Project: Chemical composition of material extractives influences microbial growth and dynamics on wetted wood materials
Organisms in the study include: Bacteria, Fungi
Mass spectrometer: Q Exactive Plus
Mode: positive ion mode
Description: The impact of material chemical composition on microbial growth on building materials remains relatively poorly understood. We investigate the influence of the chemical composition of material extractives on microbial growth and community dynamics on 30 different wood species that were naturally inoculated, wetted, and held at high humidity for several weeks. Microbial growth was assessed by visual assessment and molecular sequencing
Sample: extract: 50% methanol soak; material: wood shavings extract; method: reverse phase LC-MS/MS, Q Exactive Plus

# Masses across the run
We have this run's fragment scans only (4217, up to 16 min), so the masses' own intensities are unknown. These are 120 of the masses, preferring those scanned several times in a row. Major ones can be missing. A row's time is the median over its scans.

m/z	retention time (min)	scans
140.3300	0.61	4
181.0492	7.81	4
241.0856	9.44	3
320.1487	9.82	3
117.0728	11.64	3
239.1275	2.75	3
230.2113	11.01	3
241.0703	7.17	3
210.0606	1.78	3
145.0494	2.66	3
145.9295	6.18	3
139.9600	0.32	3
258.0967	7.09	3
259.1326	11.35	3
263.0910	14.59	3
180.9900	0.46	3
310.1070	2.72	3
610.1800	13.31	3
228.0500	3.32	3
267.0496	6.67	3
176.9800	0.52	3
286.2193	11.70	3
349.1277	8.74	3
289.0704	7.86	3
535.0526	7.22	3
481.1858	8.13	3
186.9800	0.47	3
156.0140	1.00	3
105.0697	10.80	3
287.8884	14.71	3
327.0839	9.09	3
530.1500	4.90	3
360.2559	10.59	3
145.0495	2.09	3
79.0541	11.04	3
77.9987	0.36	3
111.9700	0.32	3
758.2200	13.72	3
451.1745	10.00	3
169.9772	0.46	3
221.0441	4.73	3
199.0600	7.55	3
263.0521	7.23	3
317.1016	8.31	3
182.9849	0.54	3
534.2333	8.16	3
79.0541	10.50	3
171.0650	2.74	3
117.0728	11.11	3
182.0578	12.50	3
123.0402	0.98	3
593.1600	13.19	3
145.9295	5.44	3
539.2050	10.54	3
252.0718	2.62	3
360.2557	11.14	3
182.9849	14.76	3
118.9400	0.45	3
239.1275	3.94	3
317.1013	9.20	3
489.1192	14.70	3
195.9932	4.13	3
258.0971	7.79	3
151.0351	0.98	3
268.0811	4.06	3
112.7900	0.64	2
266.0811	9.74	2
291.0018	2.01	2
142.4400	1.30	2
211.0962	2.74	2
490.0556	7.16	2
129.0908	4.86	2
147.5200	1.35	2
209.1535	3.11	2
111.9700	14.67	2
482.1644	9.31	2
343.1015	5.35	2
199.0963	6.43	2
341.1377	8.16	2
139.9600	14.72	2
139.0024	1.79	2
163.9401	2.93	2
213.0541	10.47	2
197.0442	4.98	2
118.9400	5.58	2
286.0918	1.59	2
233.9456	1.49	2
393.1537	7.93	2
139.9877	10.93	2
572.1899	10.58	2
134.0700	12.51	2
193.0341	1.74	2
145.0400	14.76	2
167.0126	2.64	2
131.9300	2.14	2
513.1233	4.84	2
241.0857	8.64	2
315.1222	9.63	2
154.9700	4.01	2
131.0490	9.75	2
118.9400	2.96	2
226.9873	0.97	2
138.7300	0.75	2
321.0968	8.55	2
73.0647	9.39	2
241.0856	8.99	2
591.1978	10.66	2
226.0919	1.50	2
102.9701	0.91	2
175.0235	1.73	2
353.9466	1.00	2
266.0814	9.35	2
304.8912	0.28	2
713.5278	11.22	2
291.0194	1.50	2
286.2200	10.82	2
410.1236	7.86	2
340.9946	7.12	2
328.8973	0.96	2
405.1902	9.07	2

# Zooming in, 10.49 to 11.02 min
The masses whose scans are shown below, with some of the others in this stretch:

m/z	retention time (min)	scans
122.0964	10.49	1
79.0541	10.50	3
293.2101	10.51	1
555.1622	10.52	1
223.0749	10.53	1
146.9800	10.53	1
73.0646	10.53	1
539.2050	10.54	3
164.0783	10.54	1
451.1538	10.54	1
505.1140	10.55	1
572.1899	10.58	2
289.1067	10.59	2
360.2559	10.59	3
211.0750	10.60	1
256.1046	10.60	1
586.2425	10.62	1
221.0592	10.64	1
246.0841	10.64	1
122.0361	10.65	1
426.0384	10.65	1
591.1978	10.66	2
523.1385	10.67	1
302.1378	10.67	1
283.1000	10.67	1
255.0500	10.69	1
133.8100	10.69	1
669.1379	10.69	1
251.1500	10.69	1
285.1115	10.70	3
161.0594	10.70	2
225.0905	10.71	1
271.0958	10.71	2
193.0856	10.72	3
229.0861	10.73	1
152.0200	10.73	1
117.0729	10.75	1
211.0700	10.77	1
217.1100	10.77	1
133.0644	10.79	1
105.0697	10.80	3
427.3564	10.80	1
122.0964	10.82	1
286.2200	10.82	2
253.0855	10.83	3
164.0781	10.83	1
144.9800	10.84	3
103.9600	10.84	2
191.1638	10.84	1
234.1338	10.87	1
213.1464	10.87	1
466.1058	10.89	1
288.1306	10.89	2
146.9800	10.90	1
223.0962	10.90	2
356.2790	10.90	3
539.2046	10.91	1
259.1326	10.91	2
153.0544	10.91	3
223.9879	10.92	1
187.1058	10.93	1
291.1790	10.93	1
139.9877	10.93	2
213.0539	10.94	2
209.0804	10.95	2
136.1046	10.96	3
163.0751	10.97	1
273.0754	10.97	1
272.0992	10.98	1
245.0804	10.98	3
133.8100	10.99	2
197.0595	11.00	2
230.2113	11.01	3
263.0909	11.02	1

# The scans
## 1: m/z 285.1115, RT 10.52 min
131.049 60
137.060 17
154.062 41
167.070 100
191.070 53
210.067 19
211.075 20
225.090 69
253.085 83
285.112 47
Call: The ion is C17H17O4+.
Annotated peaks:
285.112 = C17H17O4+ precursor
253.085 = C16H13O3+ (CH4O lost)
225.090 = C15H13O2+ (C2H4O2 lost)
211.075 = C14H11O2+ (C3H6O2 lost)
191.070 = C11H11O3+ (C6H6O lost)
167.070 = C9H11O3+ (C8H6O lost)
137.060 = C8H9O2+ (C9H8O2 lost)
131.049 = C9H7O+ (C8H10O3 lost)

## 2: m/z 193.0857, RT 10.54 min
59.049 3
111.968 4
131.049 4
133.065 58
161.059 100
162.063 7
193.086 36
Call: The ion is C11H13O3+.
Annotated peaks:
193.086 = C11H13O3+ precursor
161.059 = C10H9O2+ (CH4O lost)
133.065 = C9H9O+ (C2H4O2 lost)

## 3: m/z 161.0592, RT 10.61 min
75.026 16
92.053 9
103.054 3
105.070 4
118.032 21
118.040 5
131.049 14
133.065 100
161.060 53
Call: C10H9O2+; most likely C10H8O2 as [M+H]+. No structure assigned.
Annotated peaks:
161.060 = C10H9O2+ precursor
133.065 = C9H9O+ (CO lost)
131.049 = C9H7O+ (CH2O lost)
Candidates for C10H8O2 [M+H]+, with the chance of each:
4-Methylcoumarin, Cc1cc(=O)oc2ccccc12 (22%)
none of these (78%)

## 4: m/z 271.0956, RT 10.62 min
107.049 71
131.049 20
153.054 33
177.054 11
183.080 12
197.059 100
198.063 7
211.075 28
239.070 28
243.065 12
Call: The ion is C16H15O4+.
Annotated peaks:
243.065 = C14H11O4+ (C2H4 lost)
239.070 = C15H11O3+ (CH4O lost)
211.075 = C14H11O2+ (C2H4O2 lost)
197.059 = C13H9O2+ (C3H6O2 lost)
183.080 = C13H11O+ (C3H4O3 lost)
177.054 = C10H9O3+ (C6H6O lost)
153.054 = C8H9O3+ (C8H6O lost)
131.049 = C9H7O+ (C7H8O3 lost)
107.049 = C7H7O+ (C9H8O3 lost)

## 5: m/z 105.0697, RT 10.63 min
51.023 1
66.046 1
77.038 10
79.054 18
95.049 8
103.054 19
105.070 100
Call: The ion is C8H9+.
Annotated peaks:
105.070 = C8H9+ precursor
79.054 = C6H7+ (C2H2 lost)
77.038 = C6H5+ (C2H4 lost)
51.023 = C4H3+ (C4H6 lost)

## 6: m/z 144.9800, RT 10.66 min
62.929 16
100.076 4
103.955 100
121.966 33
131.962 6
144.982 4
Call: Likely inorganic or metal-containing ion.

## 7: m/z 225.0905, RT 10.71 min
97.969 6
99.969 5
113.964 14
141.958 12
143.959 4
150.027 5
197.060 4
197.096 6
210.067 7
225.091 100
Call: Ion formula probably C15H13O2+. This scan alone may not settle the call.

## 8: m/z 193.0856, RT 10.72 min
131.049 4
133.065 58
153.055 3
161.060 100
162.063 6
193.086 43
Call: The ion is C11H13O3+.
Annotated peaks:
193.086 = C11H13O3+ precursor
161.060 = C10H9O2+ (CH4O lost)
133.065 = C9H9O+ (C2H4O2 lost)
131.049 = C9H7O+ (C2H6O2 lost)

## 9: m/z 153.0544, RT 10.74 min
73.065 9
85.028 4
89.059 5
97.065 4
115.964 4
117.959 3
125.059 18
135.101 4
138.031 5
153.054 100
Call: The ion is C8H9O3+.
Annotated peaks:
153.054 = C8H9O3+ precursor
125.059 = C7H9O2+ (CO lost)
97.065 = C6H9O+ (C2O2 lost)
85.028 = C4H5O2+ (C4H4O lost)

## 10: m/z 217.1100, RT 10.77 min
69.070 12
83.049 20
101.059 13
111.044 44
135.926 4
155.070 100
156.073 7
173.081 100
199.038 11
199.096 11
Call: [M+H]+ of C10H16O5; best candidate, uncertain: Lactone G (AA-DEG), O=C1CCCCC(=O)OCCOCCO1.
Annotated peaks:
199.096 = C10H15O4+ (H2O lost)
173.081 = C8H13O4+ (C2H4O lost)
155.070 = C8H11O3+ (C2H6O2 lost)
111.044 = C6H7O2+ (C4H10O3 lost)
101.059 = C5H9O2+ (C5H8O3 lost)
83.049 = C5H7O+ (C5H10O4 lost)
69.070 = C5H9+ (C5H8O5 lost)
Candidates, with the chance of each:
Lactone G (AA-DEG), O=C1CCCCC(=O)OCCOCCO1 as [M+H]+ (66%)
bis(2-hydroxyethyl) hexanedioate, O=C(CCCCC(=O)OCCO)OCCO as [M+H-H2O]+ (7%)
6-[2-(2-hydroxyethoxy)ethoxy]-6-oxohexanoic acid, O=C(O)CCCCC(=O)OCCOCCO as [M+H-H2O]+ (6%)
none of these (21%)

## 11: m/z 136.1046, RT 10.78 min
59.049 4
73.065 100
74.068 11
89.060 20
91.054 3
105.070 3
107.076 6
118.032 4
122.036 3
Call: [M+H]+ of C6H14O3; best candidate, uncertain: 2-(2-Ethoxyethoxy)ethanol, CCOCCOCCO. What was isolated is the M+1 isotope of that ion.

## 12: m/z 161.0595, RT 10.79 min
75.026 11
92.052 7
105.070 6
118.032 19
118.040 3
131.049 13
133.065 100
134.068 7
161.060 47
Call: C10H9O2+; most likely C10H8O2 as [M+H]+. No structure assigned.
Annotated peaks:
161.060 = C10H9O2+ precursor
133.065 = C9H9O+ (CO lost)
131.049 = C9H7O+ (CH2O lost)
105.070 = C8H9+ (C2O2 lost)
Candidates for C10H8O2 [M+H]+, with the chance of each:
4-Methylcoumarin, Cc1cc(=O)oc2ccccc12 (30%)
6-methylcyclopenta[c]pyran-7-carbaldehyde, Cc1cc2ccocc-2c1C=O (8%)
2-methyl-1H-indene-4,7-dione, CC1=CC2=C(C1)C(=O)C=CC2=O (5%)
none of these (57%)

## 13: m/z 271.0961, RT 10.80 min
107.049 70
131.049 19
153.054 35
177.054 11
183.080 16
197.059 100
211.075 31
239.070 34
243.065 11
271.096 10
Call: The ion is C16H15O4+.
Annotated peaks:
271.096 = C16H15O4+ precursor
243.065 = C14H11O4+ (C2H4 lost)
239.070 = C15H11O3+ (CH4O lost)
211.075 = C14H11O2+ (C2H4O2 lost)
197.059 = C13H9O2+ (C3H6O2 lost)
183.080 = C13H11O+ (C3H4O3 lost)
177.054 = C10H9O3+ (C6H6O lost)
153.054 = C8H9O3+ (C8H6O lost)
131.049 = C9H7O+ (C7H8O3 lost)
107.049 = C7H7O+ (C9H8O3 lost)

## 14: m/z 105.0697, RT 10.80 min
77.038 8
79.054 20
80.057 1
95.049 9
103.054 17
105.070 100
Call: The ion is C8H9+.
Annotated peaks:
105.070 = C8H9+ precursor
79.054 = C6H7+ (C2H2 lost)
77.038 = C6H5+ (C2H4 lost)

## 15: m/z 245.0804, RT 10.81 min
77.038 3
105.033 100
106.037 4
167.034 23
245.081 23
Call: The ion is C14H13O4+.
Annotated peaks:
245.081 = C14H13O4+ precursor
167.034 = C8H7O4+ (C6H6 lost)
105.033 = C7H5O+ (C7H8O3 lost)

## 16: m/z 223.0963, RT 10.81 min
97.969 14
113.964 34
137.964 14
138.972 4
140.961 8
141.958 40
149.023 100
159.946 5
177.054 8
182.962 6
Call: [M+H]+ of C12H14O4; best candidate, uncertain: Diethyl phthalate, CCOC(=O)c1ccccc1C(=O)OCC.

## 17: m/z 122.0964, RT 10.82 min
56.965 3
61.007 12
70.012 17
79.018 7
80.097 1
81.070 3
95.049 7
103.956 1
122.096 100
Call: Ion formula probably C8H12N+. This ion alone may not settle the call.

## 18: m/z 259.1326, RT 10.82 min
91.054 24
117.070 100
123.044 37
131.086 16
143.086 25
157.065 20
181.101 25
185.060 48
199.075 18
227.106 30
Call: Ion formula probably C16H19O3+.
Annotated peaks:
227.106 = C15H15O2+ (CH4O lost)
199.075 = C13H11O2+ (C3H8O lost)
185.060 = C12H9O2+ (C4H10O lost)
181.101 = C14H13+ (C2H6O3 lost)
157.065 = C11H9O+ (C5H10O2 lost)
143.086 = C11H11+ (C5H8O3 lost)
131.086 = C10H11+ (C6H8O3 lost)
123.044 = C7H7O2+ (C9H12O lost)
117.070 = C9H9+ (C7H10O3 lost)
91.054 = C7H7+ (C9H12O3 lost)

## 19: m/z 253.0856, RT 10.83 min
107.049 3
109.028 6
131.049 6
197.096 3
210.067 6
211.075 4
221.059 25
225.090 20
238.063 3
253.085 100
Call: The ion is C16H13O3+.
Annotated peaks:
253.085 = C16H13O3+ precursor
225.090 = C15H13O2+ (CO lost)
221.059 = C15H9O2+ (CH4O lost)
211.075 = C14H11O2+ (C2H2O lost)
197.096 = C14H13O+ (C2O2 lost)
131.049 = C9H7O+ (C7H6O2 lost)
109.028 = C6H5O2+ (C10H8O lost)
107.049 = C7H7O+ (C9H6O2 lost)

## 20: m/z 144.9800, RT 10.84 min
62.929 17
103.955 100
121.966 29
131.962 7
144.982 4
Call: Likely inorganic or metal-containing ion.

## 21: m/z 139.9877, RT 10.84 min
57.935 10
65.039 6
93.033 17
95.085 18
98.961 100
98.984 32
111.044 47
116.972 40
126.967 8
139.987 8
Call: Likely inorganic or metal-containing ion. This scan alone may not settle the call.

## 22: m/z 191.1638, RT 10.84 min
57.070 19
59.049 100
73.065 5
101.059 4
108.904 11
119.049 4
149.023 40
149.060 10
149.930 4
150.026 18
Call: C10H23O3+; most likely C10H22O3 as [M+H]+. No structure assigned. Likely class: Organooxygen compounds.
Annotated peaks:
73.065 = C4H9O+ (C6H14O2 lost)
59.049 = C3H7O+ (C7H16O2 lost)
57.070 = C4H9+ (C6H14O3 lost)
Candidates for C10H22O3 [M+H]+, with the chance of each:
1-(1-butoxypropan-2-yloxy)propan-2-ol, CCCCOCC(C)OCC(C)O (17%)
3-(3-butoxypropoxy)propan-1-ol, CCCCOCCCOCCCO (in silico) (3%)
none of these (80%)

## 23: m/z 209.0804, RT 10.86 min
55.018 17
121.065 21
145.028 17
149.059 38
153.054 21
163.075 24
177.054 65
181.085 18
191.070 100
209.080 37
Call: [M+H]+ of C11H12O4; best candidate, uncertain: Sinapaldehyde, COc1cc(C=CC=O)cc(OC)c1O. Likely class: Phenols.
Annotated peaks:
209.080 = C11H13O4+ precursor
191.070 = C11H11O3+ (H2O lost)
181.085 = C10H13O3+ (CO lost)
177.054 = C10H9O3+ (CH4O lost)
163.075 = C10H11O2+ (CH2O2 lost)
153.054 = C8H9O3+ (C3H4O lost)
149.059 = C9H9O2+ (C2H4O2 lost)
145.028 = C9H5O2+
121.065 = C8H9O+ (C3H4O3 lost)
55.018 = C3H3O+ (C8H10O3 lost)
Candidates for C11H12O4 [M+H]+, with the chance of each:
Sinapaldehyde, COc1cc(C=CC=O)cc(OC)c1O (59%)
none of these (41%)

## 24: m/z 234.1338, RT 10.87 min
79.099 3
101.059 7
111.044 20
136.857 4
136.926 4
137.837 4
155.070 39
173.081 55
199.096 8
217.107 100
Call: Likely Lactone G (AA-DEG), O=C1CCCCC(=O)OCCOCCO1 (C10H16O5, [M+NH4]+).
Annotated peaks:
217.107 = C10H17O5+ (NH3 lost)
199.096 = C10H15O4+ (H2O + NH3 lost)
173.081 = C8H13O4+ (C2H7NO lost)
155.070 = C8H11O3+
111.044 = C6H7O2+
101.059 = C5H9O2+ (C5H11NO3 lost)
Candidates for C10H16O5 [M+NH4]+, with the chance of each:
Lactone G (AA-DEG), O=C1CCCCC(=O)OCCOCCO1 (84%)
none of these (16%)

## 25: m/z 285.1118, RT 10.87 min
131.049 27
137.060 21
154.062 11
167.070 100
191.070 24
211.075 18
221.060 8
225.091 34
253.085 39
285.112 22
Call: The ion is C17H17O4+.
Annotated peaks:
285.112 = C17H17O4+ precursor
253.085 = C16H13O3+ (CH4O lost)
225.091 = C15H13O2+ (C2H4O2 lost)
221.060 = C15H9O2+
211.075 = C14H11O2+ (C3H6O2 lost)
191.070 = C11H11O3+ (C6H6O lost)
167.070 = C9H11O3+ (C8H6O lost)
137.060 = C8H9O2+ (C9H8O2 lost)
131.049 = C9H7O+ (C8H10O3 lost)

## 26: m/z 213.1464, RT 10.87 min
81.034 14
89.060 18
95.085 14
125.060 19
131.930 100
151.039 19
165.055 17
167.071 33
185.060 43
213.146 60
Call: The ion is C10H22NaO3+. This ion alone may not settle the call.

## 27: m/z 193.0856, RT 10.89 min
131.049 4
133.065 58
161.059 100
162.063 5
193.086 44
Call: The ion is C11H13O3+.
Annotated peaks:
193.086 = C11H13O3+ precursor
161.059 = C10H9O2+ (CH4O lost)
133.065 = C9H9O+ (C2H4O2 lost)
131.049 = C9H7O+ (C2H6O2 lost)

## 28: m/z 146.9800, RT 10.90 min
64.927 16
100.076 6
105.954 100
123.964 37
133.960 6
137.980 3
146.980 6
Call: Likely inorganic or metal-containing ion.

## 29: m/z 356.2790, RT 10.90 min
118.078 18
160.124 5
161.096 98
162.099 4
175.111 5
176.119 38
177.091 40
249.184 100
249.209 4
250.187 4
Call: Ion formula probably C20H38NO4+.
Annotated peaks:
177.091 = C11H13O2+
175.111 = C12H15O+
161.096 = C11H13O+

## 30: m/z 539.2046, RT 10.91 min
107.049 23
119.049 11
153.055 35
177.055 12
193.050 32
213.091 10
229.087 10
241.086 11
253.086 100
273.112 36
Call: C33H31O7+; most likely C33H30O7 as [M+H]+. No structure assigned.
Annotated peaks:
273.112 = C16H17O4+
253.086 = C16H13O3+
241.086 = C15H13O3+
229.087 = C14H13O3+
213.091 = C14H13O2+
193.050 = C10H9O4+
177.055 = C10H9O3+
153.055 = C8H9O3+
119.049 = C8H7O+
107.049 = C7H7O+

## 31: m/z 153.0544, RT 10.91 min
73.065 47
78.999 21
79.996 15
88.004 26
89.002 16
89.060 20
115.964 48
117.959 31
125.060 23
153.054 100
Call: Ion formula probably C8H9O3+.

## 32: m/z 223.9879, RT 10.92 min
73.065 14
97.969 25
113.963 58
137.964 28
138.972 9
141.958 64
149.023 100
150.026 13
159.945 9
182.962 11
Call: Likely inorganic or metal-containing ion.

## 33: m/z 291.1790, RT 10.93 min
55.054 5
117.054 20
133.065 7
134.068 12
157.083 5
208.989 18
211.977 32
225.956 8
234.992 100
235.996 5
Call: Ion formula probably C14H27O6+. This scan alone may not settle the call. Much of the strong signal is not assigned to this ion.

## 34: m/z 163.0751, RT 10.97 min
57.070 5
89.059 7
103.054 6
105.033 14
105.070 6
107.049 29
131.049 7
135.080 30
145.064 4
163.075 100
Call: The ion is C10H11O2+.
Annotated peaks:
163.075 = C10H11O2+ precursor
145.064 = C10H9O+ (H2O lost)
135.080 = C9H11O+ (CO lost)
131.049 = C9H7O+ (CH4O lost)
107.049 = C7H7O+ (C3H4O lost)
105.070 = C8H9+ (C2H2O2 lost)
105.033 = C7H5O+ (C3H6O lost)
103.054 = C8H7+ (C2H4O2 lost)

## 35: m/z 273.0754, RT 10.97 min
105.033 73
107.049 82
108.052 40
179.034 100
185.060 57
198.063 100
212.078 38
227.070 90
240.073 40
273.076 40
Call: The ion is C15H13O5+.
Annotated peaks:
273.076 = C15H13O5+ precursor
227.070 = C14H11O3+ (CH2O2 lost)
185.060 = C12H9O2+ (C3H4O3 lost)
179.034 = C9H7O4+ (C6H6O lost)
107.049 = C7H7O+ (C8H6O4 lost)
105.033 = C7H5O+ (C8H8O4 lost)
Candidates for C15H12O5 [M+H]+, with the chance of each:
Protosappanin A, O=C1COc2cc(O)ccc2-c2cc(O)c(O)cc2C1 (10%)
none of these (90%)

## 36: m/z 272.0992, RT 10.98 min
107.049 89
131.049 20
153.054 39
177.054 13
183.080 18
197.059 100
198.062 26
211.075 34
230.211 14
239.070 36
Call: Likely calcium adduct ion: CaC11H22NO2S+.

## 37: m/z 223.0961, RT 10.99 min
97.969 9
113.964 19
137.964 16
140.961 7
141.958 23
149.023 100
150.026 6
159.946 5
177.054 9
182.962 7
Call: [M+H]+ of C12H14O4; best candidate, uncertain: Diethyl phthalate, CCOC(=O)c1ccccc1C(=O)OCC. Likely class: Benzene and substituted derivatives.
Annotated peaks:
177.054 = C10H9O3+ (C2H6O lost)
149.023 = C8H5O3+ (C4H10O lost)
Candidates for C12H14O4 [M+H]+, with the chance of each:
Diethyl phthalate, CCOC(=O)c1ccccc1C(=O)OCC (58%)
none of these (42%)

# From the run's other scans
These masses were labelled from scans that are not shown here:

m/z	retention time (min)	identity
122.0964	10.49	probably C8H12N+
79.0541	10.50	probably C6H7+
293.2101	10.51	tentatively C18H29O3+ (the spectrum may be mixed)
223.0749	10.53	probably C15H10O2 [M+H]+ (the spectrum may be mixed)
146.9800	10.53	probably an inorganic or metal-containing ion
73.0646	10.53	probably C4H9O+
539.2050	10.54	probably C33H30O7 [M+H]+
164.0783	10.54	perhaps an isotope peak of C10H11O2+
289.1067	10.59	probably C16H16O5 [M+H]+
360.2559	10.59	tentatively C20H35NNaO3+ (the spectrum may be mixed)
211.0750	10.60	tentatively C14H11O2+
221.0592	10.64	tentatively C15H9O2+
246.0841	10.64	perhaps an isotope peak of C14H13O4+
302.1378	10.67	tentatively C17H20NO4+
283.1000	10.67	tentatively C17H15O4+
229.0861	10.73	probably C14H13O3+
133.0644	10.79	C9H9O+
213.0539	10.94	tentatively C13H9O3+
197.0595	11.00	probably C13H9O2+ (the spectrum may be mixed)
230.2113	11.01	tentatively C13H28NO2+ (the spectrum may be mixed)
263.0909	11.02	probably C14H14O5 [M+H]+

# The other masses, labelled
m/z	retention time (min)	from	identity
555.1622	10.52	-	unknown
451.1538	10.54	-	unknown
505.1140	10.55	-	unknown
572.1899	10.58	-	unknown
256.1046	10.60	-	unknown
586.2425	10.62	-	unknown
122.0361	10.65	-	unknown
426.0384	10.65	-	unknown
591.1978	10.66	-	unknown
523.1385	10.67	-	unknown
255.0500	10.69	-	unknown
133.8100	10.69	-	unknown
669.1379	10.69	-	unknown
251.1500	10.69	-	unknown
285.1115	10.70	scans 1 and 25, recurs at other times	C17H17O4+ (perhaps background, or a peak's tail)
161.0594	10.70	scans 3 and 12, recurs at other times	probably C10H8O2 [M+H]+ (perhaps background, or a peak's tail)
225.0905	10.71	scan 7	tentatively C15H13O2+
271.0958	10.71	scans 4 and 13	C16H15O4+
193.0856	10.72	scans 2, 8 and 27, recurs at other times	C11H13O3+ (perhaps background, or a peak's tail)
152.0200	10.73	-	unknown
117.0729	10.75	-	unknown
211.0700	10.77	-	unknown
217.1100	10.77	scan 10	tentatively Lactone G (AA-DEG), C10H16O5 [M+H]+, usually a lab contaminant
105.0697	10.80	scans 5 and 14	C8H9+
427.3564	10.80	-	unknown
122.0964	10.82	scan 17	tentatively C8H12N+
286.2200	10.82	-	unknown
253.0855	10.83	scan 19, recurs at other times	C16H13O3+ (perhaps background, or a peak's tail)
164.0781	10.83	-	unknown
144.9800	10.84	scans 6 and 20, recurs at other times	probably an inorganic or metal-containing ion (perhaps background, or a peak's tail)
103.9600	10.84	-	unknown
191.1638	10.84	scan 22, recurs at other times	probably C10H22O3 [M+H]+ (perhaps background, or a peak's tail)
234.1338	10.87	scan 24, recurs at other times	likely Lactone G (AA-DEG), C10H16O5 [M+NH4]+, usually a lab contaminant (perhaps background, or a peak's tail)
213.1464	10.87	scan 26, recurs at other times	probably C10H22NaO3+ (perhaps background, or a peak's tail)
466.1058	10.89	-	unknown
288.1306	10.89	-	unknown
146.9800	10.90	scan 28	probably an inorganic or metal-containing ion
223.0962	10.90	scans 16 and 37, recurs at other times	tentatively Diethyl phthalate, C12H14O4 [M+H]+, usually a lab contaminant (perhaps background, or a peak's tail)
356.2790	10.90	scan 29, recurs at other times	tentatively C20H38NO4+ (perhaps background, or a peak's tail)
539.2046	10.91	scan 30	probably C33H30O7 [M+H]+
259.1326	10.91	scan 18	tentatively C16H19O3+
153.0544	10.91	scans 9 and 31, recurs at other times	C8H9O3+ (perhaps background, or a peak's tail)
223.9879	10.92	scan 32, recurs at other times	probably an inorganic or metal-containing ion (perhaps background, or a peak's tail)
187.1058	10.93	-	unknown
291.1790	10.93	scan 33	tentatively C14H27O6+ (the spectrum may be mixed)
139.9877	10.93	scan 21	probably an inorganic or metal-containing ion
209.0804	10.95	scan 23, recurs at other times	tentatively Sinapaldehyde, C11H12O4 [M+H]+ (perhaps background, or a peak's tail)
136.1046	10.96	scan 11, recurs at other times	perhaps an isotope peak of C6H15O3+ (perhaps background, or a peak's tail)
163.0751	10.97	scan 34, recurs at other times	C10H11O2+ (perhaps background, or a peak's tail)
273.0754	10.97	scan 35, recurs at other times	C15H13O5+ (perhaps background, or a peak's tail)
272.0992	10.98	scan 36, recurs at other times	probably a calcium adduct ion (perhaps background, or a peak's tail)
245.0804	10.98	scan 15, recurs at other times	C14H13O4+ (perhaps background, or a peak's tail)
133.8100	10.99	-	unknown